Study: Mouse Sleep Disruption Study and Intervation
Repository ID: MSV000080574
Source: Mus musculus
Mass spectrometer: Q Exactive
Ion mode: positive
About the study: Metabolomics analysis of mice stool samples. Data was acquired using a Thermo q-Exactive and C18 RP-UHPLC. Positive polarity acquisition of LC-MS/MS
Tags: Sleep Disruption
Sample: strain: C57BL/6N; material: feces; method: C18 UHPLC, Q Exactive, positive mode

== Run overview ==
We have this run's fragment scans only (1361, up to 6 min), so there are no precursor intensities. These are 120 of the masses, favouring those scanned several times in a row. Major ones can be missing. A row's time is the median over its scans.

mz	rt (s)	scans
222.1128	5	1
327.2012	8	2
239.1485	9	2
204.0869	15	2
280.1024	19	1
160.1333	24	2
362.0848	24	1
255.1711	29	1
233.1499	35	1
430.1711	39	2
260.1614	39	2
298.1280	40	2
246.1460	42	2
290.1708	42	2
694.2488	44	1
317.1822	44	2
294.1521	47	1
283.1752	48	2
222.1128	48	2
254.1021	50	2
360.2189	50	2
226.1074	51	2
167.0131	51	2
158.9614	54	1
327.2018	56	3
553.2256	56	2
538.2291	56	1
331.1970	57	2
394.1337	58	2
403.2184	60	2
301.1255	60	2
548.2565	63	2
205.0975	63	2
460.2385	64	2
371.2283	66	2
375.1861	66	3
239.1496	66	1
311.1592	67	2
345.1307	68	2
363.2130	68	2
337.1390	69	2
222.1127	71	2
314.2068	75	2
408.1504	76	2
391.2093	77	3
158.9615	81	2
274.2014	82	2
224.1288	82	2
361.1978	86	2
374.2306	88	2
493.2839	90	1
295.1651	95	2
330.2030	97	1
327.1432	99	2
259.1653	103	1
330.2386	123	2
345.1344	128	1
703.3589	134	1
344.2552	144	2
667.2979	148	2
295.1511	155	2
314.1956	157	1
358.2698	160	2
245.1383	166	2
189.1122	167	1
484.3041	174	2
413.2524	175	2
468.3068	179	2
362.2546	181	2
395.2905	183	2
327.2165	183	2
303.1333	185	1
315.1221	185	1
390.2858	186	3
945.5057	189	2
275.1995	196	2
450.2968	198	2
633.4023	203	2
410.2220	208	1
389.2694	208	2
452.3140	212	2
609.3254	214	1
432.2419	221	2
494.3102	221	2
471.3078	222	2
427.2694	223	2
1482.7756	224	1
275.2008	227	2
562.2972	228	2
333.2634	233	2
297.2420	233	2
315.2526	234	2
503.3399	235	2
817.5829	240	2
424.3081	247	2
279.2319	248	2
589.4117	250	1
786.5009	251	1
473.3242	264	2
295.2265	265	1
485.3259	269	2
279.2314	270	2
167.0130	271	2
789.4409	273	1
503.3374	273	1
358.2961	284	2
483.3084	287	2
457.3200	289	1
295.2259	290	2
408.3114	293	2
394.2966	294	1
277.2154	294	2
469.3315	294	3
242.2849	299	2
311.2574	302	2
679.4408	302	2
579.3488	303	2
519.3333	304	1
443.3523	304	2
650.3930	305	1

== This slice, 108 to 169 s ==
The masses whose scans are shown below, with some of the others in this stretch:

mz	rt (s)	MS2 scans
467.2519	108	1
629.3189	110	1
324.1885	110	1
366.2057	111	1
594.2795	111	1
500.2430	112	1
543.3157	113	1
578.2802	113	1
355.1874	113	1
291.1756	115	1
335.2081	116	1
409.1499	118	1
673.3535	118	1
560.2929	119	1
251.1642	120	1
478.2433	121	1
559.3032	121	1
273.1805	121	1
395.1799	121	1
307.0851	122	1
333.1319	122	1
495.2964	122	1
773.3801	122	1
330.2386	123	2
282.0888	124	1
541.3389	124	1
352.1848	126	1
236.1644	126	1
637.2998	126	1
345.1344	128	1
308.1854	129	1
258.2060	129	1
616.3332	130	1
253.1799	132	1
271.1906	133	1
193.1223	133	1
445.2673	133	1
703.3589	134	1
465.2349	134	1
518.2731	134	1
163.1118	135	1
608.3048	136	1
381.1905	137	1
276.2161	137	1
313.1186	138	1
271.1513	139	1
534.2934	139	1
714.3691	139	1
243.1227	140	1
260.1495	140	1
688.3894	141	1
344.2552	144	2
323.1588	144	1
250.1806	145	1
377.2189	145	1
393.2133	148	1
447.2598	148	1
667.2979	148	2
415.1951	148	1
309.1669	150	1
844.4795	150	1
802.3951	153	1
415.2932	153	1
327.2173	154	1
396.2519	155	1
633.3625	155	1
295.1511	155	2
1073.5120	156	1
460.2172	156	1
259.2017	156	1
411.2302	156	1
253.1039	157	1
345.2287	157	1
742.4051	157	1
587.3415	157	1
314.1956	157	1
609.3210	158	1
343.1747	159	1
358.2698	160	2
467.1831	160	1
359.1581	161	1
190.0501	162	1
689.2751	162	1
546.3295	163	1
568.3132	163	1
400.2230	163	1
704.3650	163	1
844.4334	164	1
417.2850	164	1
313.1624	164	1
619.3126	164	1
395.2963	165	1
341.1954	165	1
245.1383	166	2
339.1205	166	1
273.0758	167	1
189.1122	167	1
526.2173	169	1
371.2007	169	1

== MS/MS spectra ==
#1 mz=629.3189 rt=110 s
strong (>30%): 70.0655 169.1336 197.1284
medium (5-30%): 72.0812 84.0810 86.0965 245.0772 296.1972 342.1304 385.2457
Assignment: Likely formula C27H44N6O11 ([M+H]+, ion C27H45N6O11+). Estimated probability 0.98.
Ranked candidates for C27H44N6O11 [M+H]+: CC(NC(=O)C(NC(=O)C(NC(=O)C1CCCN1C(=O)C(CCC(=O)O)NC(=O)C(N)CC(=O)O)C(C)C)C(C)C)C(=O)O (in silico) (0.13); other (0.87)
Assigned peaks: 70.0655: C4H8N+; 72.0812: C4H10N+; 84.0810: C5H10N+; 86.0965: C5H12N+; 169.1336: C9H17N2O+; 197.1284: C10H17N2O2+; 296.1972: C15H26N3O3+; 342.1304: C14H20N3O7+

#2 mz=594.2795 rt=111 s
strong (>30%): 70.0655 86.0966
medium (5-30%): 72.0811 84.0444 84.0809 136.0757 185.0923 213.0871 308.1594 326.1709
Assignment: Ion formula probably C27H40N5O10+. A better scan would help confirm this. Estimated probability 0.51.
Assigned peaks: 70.0655: C4H8N+; 72.0811: C4H10N+; 84.0444: C4H6NO+; 84.0809: C5H10N+; 86.0966: C5H12N+; 136.0757: C8H10NO+; 185.0923: C8H13N2O3+; 213.0871: C9H13N2O4+; 308.1594: C15H22N3O4+; 326.1709: C15H24N3O5+

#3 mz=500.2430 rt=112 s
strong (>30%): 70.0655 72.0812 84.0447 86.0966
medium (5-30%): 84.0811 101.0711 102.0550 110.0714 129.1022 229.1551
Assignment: Fragments with one fitting formula: 102.0550 C4H8NO2+, 101.0711 C4H9N2O+, 86.0966 C5H12N+, 84.0811 C5H10N+, 84.0447 C4H6NO+, 72.0812 C4H10N+, 70.0655 C4H8N+. Often a marker: 86.0966 (leucine or isoleucine immonium), 84.0811 (lysine or pipecolate immonium), 84.0447 (glutamate or glutamine fragment); isomers are possible. Formula: undetermined. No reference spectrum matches.

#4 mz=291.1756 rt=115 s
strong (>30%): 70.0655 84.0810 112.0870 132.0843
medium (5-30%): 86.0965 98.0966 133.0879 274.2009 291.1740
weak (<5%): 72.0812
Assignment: Likely formula C13H26N2O3S ([M+H]+, ion C13H27N2O3S+). Estimated probability 0.96. Likely class: Carboxylic acids and derivatives.
Assigned peaks: 70.0655: C4H8N+; 84.0810: C5H10N+; 86.0965: C5H12N+; 98.0966: C6H12N+ loss of C7H15NO3S; 132.0843: C6H14NS+ loss of C7H13NO3; 291.1740: C13H27N2O3S+ precursor

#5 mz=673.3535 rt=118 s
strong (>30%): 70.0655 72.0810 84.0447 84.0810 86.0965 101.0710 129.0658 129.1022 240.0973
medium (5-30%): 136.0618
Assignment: Fragments with one fitting formula: 129.0658 C5H9N2O2+, 101.0710 C4H9N2O+, 86.0965 C5H12N+, 84.0810 C5H10N+, 84.0447 C4H6NO+, 72.0810 C4H10N+, 70.0655 C4H8N+. Often a marker: 86.0965 (leucine or isoleucine immonium), 84.0810 (lysine or pipecolate immonium), 84.0447 (glutamate or glutamine fragment); isomers are possible. Formula: undetermined. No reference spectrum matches.

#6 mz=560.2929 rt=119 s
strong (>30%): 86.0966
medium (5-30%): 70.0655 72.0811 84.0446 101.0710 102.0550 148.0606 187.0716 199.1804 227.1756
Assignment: Likely formula C24H41N5O10 ([M+H]+, ion C24H42N5O10+). Estimated probability 0.98. Likely class: Polypeptides.
Assigned peaks: 70.0655: C4H8N+; 72.0811: C4H10N+; 84.0446: C4H6NO+; 86.0966: C5H12N+; 101.0710: C4H9N2O+; 102.0550: C4H8NO2+; 148.0606: C5H10NO4+; 187.0716: C7H11N2O4+; 199.1804: C11H23N2O+; 227.1756: C12H23N2O2+

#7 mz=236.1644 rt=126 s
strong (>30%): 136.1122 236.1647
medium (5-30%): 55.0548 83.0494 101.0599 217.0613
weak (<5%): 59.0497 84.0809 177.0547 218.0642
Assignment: Composition C14H22NO2+; not identified further. Estimated probability 1.00.
Assigned peaks: 55.0548: C4H7+ loss of C10H15NO2; 59.0497: C3H7O+ loss of C11H15NO; 83.0494: C5H7O+ loss of C9H15NO; 84.0809: C5H10N+ loss of C9H12O2; 101.0599: C5H9O2+ loss of C9H13N; 136.1122: C9H14N+ loss of C5H8O2; 236.1647: C14H22NO2+ precursor

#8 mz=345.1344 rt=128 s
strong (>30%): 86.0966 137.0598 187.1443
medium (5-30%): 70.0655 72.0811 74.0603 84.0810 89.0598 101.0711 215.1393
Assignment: Fragments with one fitting formula: 101.0711 C4H9N2O+, 89.0598 C4H9O2+, 86.0966 C5H12N+, 84.0810 C5H10N+, 74.0603 C3H8NO+, 72.0811 C4H10N+, 70.0655 C4H8N+. Often a marker: 86.0966 (leucine or isoleucine immonium); isomers are possible. Formula: undetermined. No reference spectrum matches.

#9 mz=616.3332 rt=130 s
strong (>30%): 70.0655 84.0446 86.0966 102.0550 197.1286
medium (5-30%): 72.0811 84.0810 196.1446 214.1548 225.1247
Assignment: Likely formula C26H45N7O10 ([M+H]+, ion C26H46N7O10+). Estimated probability 0.97.
Assigned peaks: 70.0655: C4H8N+; 72.0811: C4H10N+; 84.0446: C4H6NO+; 84.0810: C5H10N+; 86.0966: C5H12N+; 102.0550: C4H8NO2+; 196.1446: C10H18N3O+; 197.1286: C10H17N2O2+; 214.1548: C10H20N3O2+; 225.1247: C11H17N2O3+

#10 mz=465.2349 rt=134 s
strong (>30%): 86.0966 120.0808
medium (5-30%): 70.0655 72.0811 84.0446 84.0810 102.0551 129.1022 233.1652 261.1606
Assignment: Likely formula C22H32N4O7 ([M+H]+, ion C22H33N4O7+). Estimated probability 0.94. Likely class: Polypeptides.
Assigned peaks: 70.0655: C4H8N+; 72.0811: C4H10N+; 84.0446: C4H6NO+; 84.0810: C5H10N+; 86.0966: C5H12N+; 102.0551: C4H8NO2+; 120.0808: C8H10N+; 129.1022: C6H13N2O+; 233.1652: C14H21N2O+; 261.1606: C15H21N2O2+

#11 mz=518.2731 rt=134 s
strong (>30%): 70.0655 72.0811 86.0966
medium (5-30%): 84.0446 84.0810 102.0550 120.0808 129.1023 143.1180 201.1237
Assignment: Fragments with one fitting formula: 120.0808 C8H10N+, 102.0550 C4H8NO2+, 86.0966 C5H12N+, 84.0810 C5H10N+, 84.0446 C4H6NO+, 72.0811 C4H10N+, 70.0655 C4H8N+. Often a marker: 120.0808 (phenylalanine immonium), 86.0966 (leucine or isoleucine immonium), 84.0810 (lysine or pipecolate immonium); isomers are possible. Formula: undetermined. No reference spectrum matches.

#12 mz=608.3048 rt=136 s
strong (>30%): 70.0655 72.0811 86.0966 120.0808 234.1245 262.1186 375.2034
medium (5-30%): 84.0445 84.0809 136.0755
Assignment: Likely formula C27H41N7O9 ([M+H]+, ion C27H42N7O9+). Estimated probability 0.96.
Assigned peaks: 70.0655: C4H8N+; 72.0811: C4H10N+; 84.0445: C4H6NO+; 84.0809: C5H10N+; 86.0966: C5H12N+; 120.0808: C8H10N+; 136.0755: C8H10NO+; 234.1245: C12H16N3O2+; 262.1186: C13H16N3O3+

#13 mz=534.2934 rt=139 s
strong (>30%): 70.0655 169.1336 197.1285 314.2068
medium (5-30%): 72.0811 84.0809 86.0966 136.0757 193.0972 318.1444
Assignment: Likely formula C26H39N5O7 ([M+H]+, ion C26H40N5O7+). Estimated probability 0.91.
Ranked candidates for C26H39N5O7 [M+H]+: CC(C)C(NC(=O)C(NC(=O)C1CCCN1C(=O)C(Cc1ccc(O)cc1)NC(=O)CN)C(C)C)C(=O)O (in silico) (0.19); other (0.81)
Assigned peaks: 70.0655: C4H8N+; 72.0811: C4H10N+; 84.0809: C5H10N+; 86.0966: C5H12N+; 136.0757: C8H10NO+; 169.1336: C9H17N2O+; 193.0972: C10H13N2O2+; 197.1285: C10H17N2O2+; 314.2068: C15H28N3O4+; 318.1444: C16H20N3O4+

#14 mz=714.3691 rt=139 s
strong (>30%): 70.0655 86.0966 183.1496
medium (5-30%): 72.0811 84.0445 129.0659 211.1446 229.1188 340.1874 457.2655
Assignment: Likely formula C31H51N7O12 ([M+H]+, ion C31H52N7O12+). Estimated probability 0.97. Likely class: Carboxylic acids and derivatives.
Assigned peaks: 70.0655: C4H8N+; 72.0811: C4H10N+; 84.0445: C4H6NO+; 86.0966: C5H12N+; 129.0659: C5H9N2O2+; 183.1496: C10H19N2O+; 211.1446: C11H19N2O2+

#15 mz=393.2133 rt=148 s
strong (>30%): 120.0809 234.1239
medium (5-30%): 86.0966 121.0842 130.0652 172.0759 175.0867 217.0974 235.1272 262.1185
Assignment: Tentatively Asn-Phe-Leu, CC(C)CC(NC(=O)C(Cc1ccccc1)NC(=O)C(N)CC(N)=O)C(=O)O or a related isomer (C19H28N4O5, [M+H]+). Estimated probability 0.53. Likely class: Polypeptides.
Ranked candidates for C19H28N4O5 [M+H]+: Asn-Phe-Leu, CC(C)CC(NC(=O)C(Cc1ccccc1)NC(=O)C(N)CC(N)=O)C(=O)O (0.32); Asn-Phe-Ile, CCC(C)C(NC(=O)C(Cc1ccccc1)NC(=O)C(N)CC(N)=O)C(=O)O (0.09); other (0.59)
Assigned peaks: 86.0966: C5H12N+; 120.0809: C8H10N+; 130.0652: C9H8N+; 172.0759: C11H10NO+; 175.0867: C10H11N2O+; 217.0974: C12H13N2O2+ loss of C7H16N2O3; 234.1239: C12H16N3O2+ loss of C7H13NO3; 262.1185: C13H16N3O3+ loss of C6H13NO2

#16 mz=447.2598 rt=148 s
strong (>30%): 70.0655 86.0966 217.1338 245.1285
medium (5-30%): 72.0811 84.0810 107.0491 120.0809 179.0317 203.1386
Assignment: Likely formula C23H34N4O5 ([M+H]+, ion C23H35N4O5+). Estimated probability 0.97. Likely class: Polypeptides.
Ranked candidates for C23H34N4O5 [M+H]+: CC(C)CC(NC(=O)C(Cc1ccccc1)NC(=O)C1CCCN1)C(=O)NC(C)C(=O)O (in silico) (0.08); CCC(C)C(NC(=O)C(Cc1ccccc1)NC(=O)C1CCCN1)C(=O)NC(C)C(=O)O (in silico) (0.07); other (0.85)
Assigned peaks: 70.0655: C4H8N+; 72.0811: C4H10N+; 84.0810: C5H10N+; 86.0966: C5H12N+; 107.0491: C7H7O+; 120.0809: C8H10N+; 179.0317: C7H5N3O3+•; 203.1386: C9H19N2O3+; 217.1338: C13H17N2O+; 245.1285: C14H17N2O2+

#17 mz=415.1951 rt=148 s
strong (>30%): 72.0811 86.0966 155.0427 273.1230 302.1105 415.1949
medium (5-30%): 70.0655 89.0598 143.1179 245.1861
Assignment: Appears at about the same time as scan 15, and together they fit one molecule, C19H28N4O5, as [M+H]+ there and [M+Na]+ here. The ion is then C19H28N4NaO5+.
Assigned peaks: 70.0655: C4H8N+; 72.0811: C4H10N+; 86.0966: C5H12N+; 143.1179: C7H15N2O+; 155.0427: C4H8N2NaO3+; 245.1861: C12H25N2O3+ loss of C7H3N2NaO2; 302.1105: C13H17N3NaO4+ loss of C6H11NO; 415.1949: C19H28N4NaO5+ precursor

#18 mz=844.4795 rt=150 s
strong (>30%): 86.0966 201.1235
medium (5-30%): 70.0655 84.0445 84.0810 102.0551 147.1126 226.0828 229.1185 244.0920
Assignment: Composition C37H66N9O13+; not identified further. Estimated probability 0.95.
Assigned peaks: 70.0655: C4H8N+; 84.0445: C4H6NO+; 84.0810: C5H10N+; 86.0966: C5H12N+; 102.0551: C4H8NO2+; 147.1126: C6H15N2O2+; 201.1235: C9H17N2O3+

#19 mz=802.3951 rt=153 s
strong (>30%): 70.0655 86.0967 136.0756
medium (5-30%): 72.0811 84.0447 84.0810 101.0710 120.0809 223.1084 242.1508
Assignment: Fragments with one fitting formula: 120.0809 C8H10N+, 101.0710 C4H9N2O+, 86.0967 C5H12N+, 84.0810 C5H10N+, 84.0447 C4H6NO+, 72.0811 C4H10N+, 70.0655 C4H8N+. Often a marker: 120.0809 (phenylalanine immonium), 86.0967 (leucine or isoleucine immonium), 84.0810 (lysine or pipecolate immonium); isomers are possible. Formula: undetermined. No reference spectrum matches.

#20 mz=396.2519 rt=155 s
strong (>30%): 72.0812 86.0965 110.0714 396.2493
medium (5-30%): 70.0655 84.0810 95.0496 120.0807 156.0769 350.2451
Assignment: Mass differences fit CH2O2 to 350.2451. Fragments with one fitting formula: 120.0807 C8H10N+, 95.0496 C6H7O+, 86.0965 C5H12N+, 84.0810 C5H10N+, 72.0812 C4H10N+, 70.0655 C4H8N+. Often a marker: 120.0807 (phenylalanine immonium), 86.0965 (leucine or isoleucine immonium), 84.0810 (lysine or pipecolate immonium); isomers are possible. Formula: undetermined. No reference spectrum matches.

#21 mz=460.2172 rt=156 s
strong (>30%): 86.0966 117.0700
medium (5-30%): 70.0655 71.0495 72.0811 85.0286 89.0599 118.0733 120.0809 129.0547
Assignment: Composition C21H34NO10+; not identified further. Estimated probability 0.99.
Assigned peaks: 71.0495: C4H7O+; 85.0286: C4H5O2+; 89.0599: C4H9O2+; 117.0700: C9H9+; 129.0547: C6H9O3+

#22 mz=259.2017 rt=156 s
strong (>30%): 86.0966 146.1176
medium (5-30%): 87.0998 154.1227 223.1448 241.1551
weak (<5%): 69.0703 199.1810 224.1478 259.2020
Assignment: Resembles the [M+H]+ spectrum of H-Leu-Ile-OH (CCC(C)C(NC(=O)C(N)CC(C)C)C(=O)O, m/z 245.1860); the precursor differs by +CH2. (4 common, 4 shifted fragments) Ion C13H27N2O3+, neutral C13H26N2O3. The link is tentative.
Assigned peaks: 69.0703: C5H9+ loss of C8H18N2O3; 86.0966: C5H12N+ loss of C8H15NO3; 146.1176: C7H16NO2+ loss of C6H11NO; 199.1810: C11H23N2O+ loss of C2H4O2; 259.2020: C13H27N2O3+ precursor

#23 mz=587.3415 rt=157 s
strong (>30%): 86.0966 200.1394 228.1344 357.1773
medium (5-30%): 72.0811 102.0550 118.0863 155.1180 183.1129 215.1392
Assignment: Likely formula C26H46N6O9 ([M+H]+, ion C26H47N6O9+). Estimated probability 0.93. Likely class: Carboxylic acids and derivatives.
Assigned peaks: 72.0811: C4H10N+; 86.0966: C5H12N+; 102.0550: C4H8NO2+; 118.0863: C5H12NO2+; 155.1180: C8H15N2O+; 183.1129: C9H15N2O2+; 200.1394: C9H18N3O2+; 215.1392: C10H19N2O3+; 228.1344: C10H18N3O3+; 357.1773: C15H25N4O6+

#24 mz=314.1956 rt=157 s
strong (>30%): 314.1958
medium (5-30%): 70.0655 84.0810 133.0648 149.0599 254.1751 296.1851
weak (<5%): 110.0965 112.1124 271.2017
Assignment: C16H28NO5+ fits the precursor's mass; [M+H]+ of C16H27NO5. Structure not assigned.
Assigned peaks: 70.0655: C4H8N+; 84.0810: C5H10N+; 110.0965: C7H12N+; 112.1124: C7H14N+; 133.0648: C9H9O+; 149.0599: C9H9O2+; 254.1751: C14H24NO3+ loss of C2H4O2; 296.1851: C16H26NO4+ loss of H2O; 314.1958: C16H28NO5+ precursor

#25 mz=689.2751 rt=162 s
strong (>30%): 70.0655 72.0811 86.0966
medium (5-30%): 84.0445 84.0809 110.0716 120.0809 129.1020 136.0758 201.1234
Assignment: C25H45N4O18+ fits the precursor's mass; [M+H]+ of C25H44N4O18. Structure not assigned.
Assigned peaks: 70.0655: C4H8N+; 72.0811: C4H10N+; 84.0445: C4H6NO+; 84.0809: C5H10N+; 86.0966: C5H12N+; 110.0716: C5H8N3+; 120.0809: C8H10N+; 129.1020: C6H13N2O+; 136.0758: C8H10NO+; 201.1234: C9H17N2O3+

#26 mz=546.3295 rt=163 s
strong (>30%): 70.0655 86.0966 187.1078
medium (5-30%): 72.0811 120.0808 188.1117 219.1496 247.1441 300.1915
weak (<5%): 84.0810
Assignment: Likely formula C28H43N5O6 ([M+H]+, ion C28H44N5O6+). Estimated probability 0.88. Likely class: Polypeptides.
Assigned peaks: 70.0655: C4H8N+; 72.0811: C4H10N+; 84.0810: C5H10N+; 86.0966: C5H12N+; 120.0808: C8H10N+; 187.1078: C8H15N2O3+; 219.1496: C13H19N2O+; 247.1441: C14H19N2O2+; 300.1915: C14H26N3O4+

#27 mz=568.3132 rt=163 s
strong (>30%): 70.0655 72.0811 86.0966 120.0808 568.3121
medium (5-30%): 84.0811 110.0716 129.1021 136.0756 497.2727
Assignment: Comes out with scan 26, and the two masses fit one molecule, C28H43N5O6, as [M+H]+ there and [M+Na]+ here. From this scan alone: Fragments with one fitting formula: 120.0808 C8H10N+, 86.0966 C5H12N+, 84.0811 C5H10N+, 72.0811 C4H10N+, 70.0655 C4H8N+. Often a marker: 120.0808 (phenylalanine immonium), 86.0966 (leucine or isoleucine immonium), 84.0811 (lysine or pipecolate immonium); isomers are possible. Formula: undetermined. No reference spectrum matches.

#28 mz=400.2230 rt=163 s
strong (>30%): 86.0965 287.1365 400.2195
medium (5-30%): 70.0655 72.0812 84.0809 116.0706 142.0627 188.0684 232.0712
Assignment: Ion formula probably C20H31N3NaO4+. Another ion of the same compound would help confirm this. Estimated probability 0.55.
Assigned peaks: 70.0655: C4H8N+; 72.0812: C4H10N+; 84.0809: C5H10N+; 86.0965: C5H12N+; 116.0706: C5H10NO2+; 142.0627: C8H9NNa+; 188.0684: C9H11NNaO2+; 232.0712: C11H10N3O3+; 287.1365: C14H20N2NaO3+ loss of C6H11NO; 400.2195: C20H31N3NaO4+ precursor

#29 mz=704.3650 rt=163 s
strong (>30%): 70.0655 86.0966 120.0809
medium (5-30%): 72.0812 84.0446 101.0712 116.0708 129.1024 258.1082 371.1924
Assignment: Likely formula C33H49N7O10 ([M+H]+, ion C33H50N7O10+). A better scan would help confirm this. Estimated probability 0.71.
Assigned peaks: 70.0655: C4H8N+; 72.0812: C4H10N+; 84.0446: C4H6NO+; 86.0966: C5H12N+; 101.0712: C4H9N2O+; 116.0708: C5H10NO2+; 120.0809: C8H10N+; 129.1024: C6H13N2O+; 258.1082: C10H16N3O5+

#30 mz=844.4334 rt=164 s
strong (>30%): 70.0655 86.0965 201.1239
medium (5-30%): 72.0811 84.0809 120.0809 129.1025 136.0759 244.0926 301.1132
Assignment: Fragments with one fitting formula: 120.0809 C8H10N+, 86.0965 C5H12N+, 84.0809 C5H10N+, 72.0811 C4H10N+, 70.0655 C4H8N+. Often a marker: 120.0809 (phenylalanine immonium), 86.0965 (leucine or isoleucine immonium), 84.0809 (lysine or pipecolate immonium); isomers are possible. Formula: undetermined. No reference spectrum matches.

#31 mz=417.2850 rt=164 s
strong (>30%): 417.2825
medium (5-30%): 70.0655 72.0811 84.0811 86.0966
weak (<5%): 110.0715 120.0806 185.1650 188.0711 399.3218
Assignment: Fragments with one fitting formula: 120.0806 C8H10N+, 86.0966 C5H12N+, 84.0811 C5H10N+, 72.0811 C4H10N+, 70.0655 C4H8N+. Often a marker: 86.0966 (leucine or isoleucine immonium), 84.0811 (lysine or pipecolate immonium), 70.0655 (proline immonium); isomers are possible. Formula: undetermined. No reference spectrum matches.

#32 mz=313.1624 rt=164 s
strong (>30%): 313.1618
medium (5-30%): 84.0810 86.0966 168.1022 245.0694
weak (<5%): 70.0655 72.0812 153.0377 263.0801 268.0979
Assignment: Fragments with one fitting formula: 86.0966 C5H12N+, 84.0810 C5H10N+, 72.0812 C4H10N+, 70.0655 C4H8N+. Often a marker: 86.0966 (leucine or isoleucine immonium), 84.0810 (lysine or pipecolate immonium); isomers are possible. Formula: undetermined. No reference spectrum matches.

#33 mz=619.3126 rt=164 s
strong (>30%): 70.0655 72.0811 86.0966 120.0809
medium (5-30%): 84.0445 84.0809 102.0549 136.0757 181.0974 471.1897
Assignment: Likely formula C29H42N6O9 ([M+H]+, ion C29H43N6O9+). Estimated probability 0.88.
Assigned peaks: 70.0655: C4H8N+; 72.0811: C4H10N+; 84.0445: C4H6NO+; 84.0809: C5H10N+; 86.0966: C5H12N+; 102.0549: C4H8NO2+; 120.0809: C8H10N+; 136.0757: C8H10NO+; 181.0974: C9H13N2O2+

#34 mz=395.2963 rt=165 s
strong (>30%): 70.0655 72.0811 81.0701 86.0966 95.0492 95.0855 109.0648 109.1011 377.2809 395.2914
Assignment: Fragments with one fitting formula: 109.1011 C8H13+, 95.0855 C7H11+, 86.0966 C5H12N+, 81.0701 C6H9+, 72.0811 C4H10N+, 70.0655 C4H8N+. Often a marker: 86.0966 (leucine or isoleucine immonium), 70.0655 (proline immonium); isomers are possible. Formula: undetermined. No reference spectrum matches.

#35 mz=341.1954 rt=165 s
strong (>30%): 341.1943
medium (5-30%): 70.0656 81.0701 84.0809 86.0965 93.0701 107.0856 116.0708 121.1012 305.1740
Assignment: Mass differences fit 2 H2O to 305.1740. Fragments with one fitting formula: 121.1012 C9H13+, 116.0708 C5H10NO2+, 107.0856 C8H11+, 93.0701 C7H9+, 86.0965 C5H12N+, 84.0809 C5H10N+, 81.0701 C6H9+, 70.0656 C4H8N+. Often a marker: 86.0965 (leucine or isoleucine immonium), 84.0809 (lysine or pipecolate immonium), 70.0656 (proline immonium); isomers are possible. Formula: undetermined. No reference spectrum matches.

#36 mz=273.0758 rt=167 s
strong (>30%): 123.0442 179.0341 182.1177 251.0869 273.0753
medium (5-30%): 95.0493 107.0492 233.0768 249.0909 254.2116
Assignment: Likely formula C15H12O5 ([M+H]+, ion C15H13O5+).

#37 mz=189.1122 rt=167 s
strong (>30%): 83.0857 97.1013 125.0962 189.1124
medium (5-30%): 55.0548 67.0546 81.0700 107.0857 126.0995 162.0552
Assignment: Likely formula C9H16O4 ([M+H]+, ion C9H17O4+). Estimated probability 0.98. Likely class: Fatty Acyls.
Ranked candidates for C9H16O4 [M+H]+: Azelaic acid, O=C(O)CCCCCCCC(=O)O (0.26); 3-ethylheptanedioic acid, CCC(CCCC(=O)O)CC(=O)O (0.03); 3,4-dimethylheptanedioic acid, CC(CCC(=O)O)C(C)CC(=O)O (0.03); other (0.68)
Assigned peaks: 55.0548: C4H7+ loss of C5H10O4; 67.0546: C5H7+ loss of C4H10O4; 81.0700: C6H9+ loss of C3H8O4; 83.0857: C6H11+ loss of C3H6O4; 97.1013: C7H13+ loss of C2H4O4; 107.0857: C8H11+; 125.0962: C8H13O+ loss of CH2O2 + H2O; 189.1124: C9H17O4+ precursor

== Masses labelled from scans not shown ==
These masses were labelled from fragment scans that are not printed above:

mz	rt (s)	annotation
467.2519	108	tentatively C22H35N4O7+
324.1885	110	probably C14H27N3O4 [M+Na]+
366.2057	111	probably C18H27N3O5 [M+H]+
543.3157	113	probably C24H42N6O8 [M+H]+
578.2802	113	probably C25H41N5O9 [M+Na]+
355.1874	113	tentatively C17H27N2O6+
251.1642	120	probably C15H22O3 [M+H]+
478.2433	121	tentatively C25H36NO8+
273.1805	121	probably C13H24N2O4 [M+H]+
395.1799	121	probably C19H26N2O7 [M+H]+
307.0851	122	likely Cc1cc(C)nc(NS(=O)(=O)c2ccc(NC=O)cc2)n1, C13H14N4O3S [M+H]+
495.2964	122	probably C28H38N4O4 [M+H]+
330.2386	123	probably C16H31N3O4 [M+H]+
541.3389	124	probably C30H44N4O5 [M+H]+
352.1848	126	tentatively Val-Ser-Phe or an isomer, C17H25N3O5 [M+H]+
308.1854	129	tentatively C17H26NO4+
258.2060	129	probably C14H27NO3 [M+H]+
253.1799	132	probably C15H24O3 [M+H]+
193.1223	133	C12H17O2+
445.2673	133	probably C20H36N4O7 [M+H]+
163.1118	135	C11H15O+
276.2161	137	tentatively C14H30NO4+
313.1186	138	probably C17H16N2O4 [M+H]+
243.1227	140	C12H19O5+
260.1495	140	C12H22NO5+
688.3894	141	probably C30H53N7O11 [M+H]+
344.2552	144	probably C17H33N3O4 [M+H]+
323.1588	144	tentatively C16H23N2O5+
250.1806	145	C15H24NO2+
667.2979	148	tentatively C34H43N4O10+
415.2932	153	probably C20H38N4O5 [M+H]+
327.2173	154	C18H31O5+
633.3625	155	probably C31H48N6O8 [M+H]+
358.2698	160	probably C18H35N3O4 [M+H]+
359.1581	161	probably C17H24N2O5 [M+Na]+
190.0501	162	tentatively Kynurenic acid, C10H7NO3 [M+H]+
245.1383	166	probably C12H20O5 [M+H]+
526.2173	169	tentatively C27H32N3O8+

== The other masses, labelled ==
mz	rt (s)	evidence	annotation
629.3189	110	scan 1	probably C27H44N6O11 [M+H]+
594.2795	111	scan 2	tentatively C27H40N5O10+
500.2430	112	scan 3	no label
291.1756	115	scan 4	probably C13H26N2O3S [M+H]+
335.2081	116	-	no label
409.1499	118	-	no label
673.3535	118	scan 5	no label
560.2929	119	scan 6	probably C24H41N5O10 [M+H]+
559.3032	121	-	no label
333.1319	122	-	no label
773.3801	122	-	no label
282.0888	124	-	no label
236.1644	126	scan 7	C14H22NO2+
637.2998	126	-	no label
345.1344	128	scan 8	no label
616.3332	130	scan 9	probably C26H45N7O10 [M+H]+
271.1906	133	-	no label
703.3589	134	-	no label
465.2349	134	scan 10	probably C22H32N4O7 [M+H]+
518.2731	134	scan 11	no label
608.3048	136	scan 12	probably C27H41N7O9 [M+H]+
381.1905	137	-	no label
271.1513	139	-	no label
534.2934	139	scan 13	probably C26H39N5O7 [M+H]+
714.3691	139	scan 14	probably C31H51N7O12 [M+H]+
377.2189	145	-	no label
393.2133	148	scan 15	tentatively Asn-Phe-Leu or an isomer, C19H28N4O5 [M+H]+
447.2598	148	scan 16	probably C23H34N4O5 [M+H]+
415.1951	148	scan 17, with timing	probably [M+Na]+ of the molecule that gives 393.2133 (tentatively Asn-Phe-Leu or an isomer)
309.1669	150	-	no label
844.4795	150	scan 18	C37H66N9O13+
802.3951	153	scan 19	no label
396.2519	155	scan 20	no label
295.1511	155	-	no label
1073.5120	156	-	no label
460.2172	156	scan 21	C21H34NO10+
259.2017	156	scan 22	probably C13H26N2O3 [M+H]+
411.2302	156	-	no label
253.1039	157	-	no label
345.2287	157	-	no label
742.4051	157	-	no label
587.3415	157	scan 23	probably C26H46N6O9 [M+H]+
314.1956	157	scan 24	probably C16H27NO5 [M+H]+
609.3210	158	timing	probably [M+Na]+ of the molecule that gives 587.3415 (C26H46N6O9)
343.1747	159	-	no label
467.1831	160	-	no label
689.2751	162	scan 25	probably C25H44N4O18 [M+H]+
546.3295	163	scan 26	probably C28H43N5O6 [M+H]+
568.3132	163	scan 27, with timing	probably [M+Na]+ of the molecule that gives 546.3295 (C28H43N5O6)
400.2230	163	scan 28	tentatively C20H31N3NaO4+
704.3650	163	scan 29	probably C33H49N7O10 [M+H]+
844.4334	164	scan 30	no label
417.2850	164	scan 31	no label
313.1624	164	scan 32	no label
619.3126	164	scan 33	probably C29H42N6O9 [M+H]+
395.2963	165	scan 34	no label
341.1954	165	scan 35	no label
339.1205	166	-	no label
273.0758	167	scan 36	probably C15H12O5 [M+H]+
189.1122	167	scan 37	probably C9H16O4 [M+H]+
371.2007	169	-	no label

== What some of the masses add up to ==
- At 148 s, 2 masses probably come from one molecule, tentatively Asn-Phe-Leu or an isomer (C19H28N4O5): 393.2133 [M+H]+ and 415.1951 [M+Na]+.
- At 157 s, 2 masses probably come from one molecule, C26H46N6O9: 587.3415 [M+H]+ and 609.3210 [M+Na]+.
- At 163 s, 2 masses probably come from one molecule, C28H43N5O6: 546.3295 [M+H]+ and 568.3132 [M+Na]+.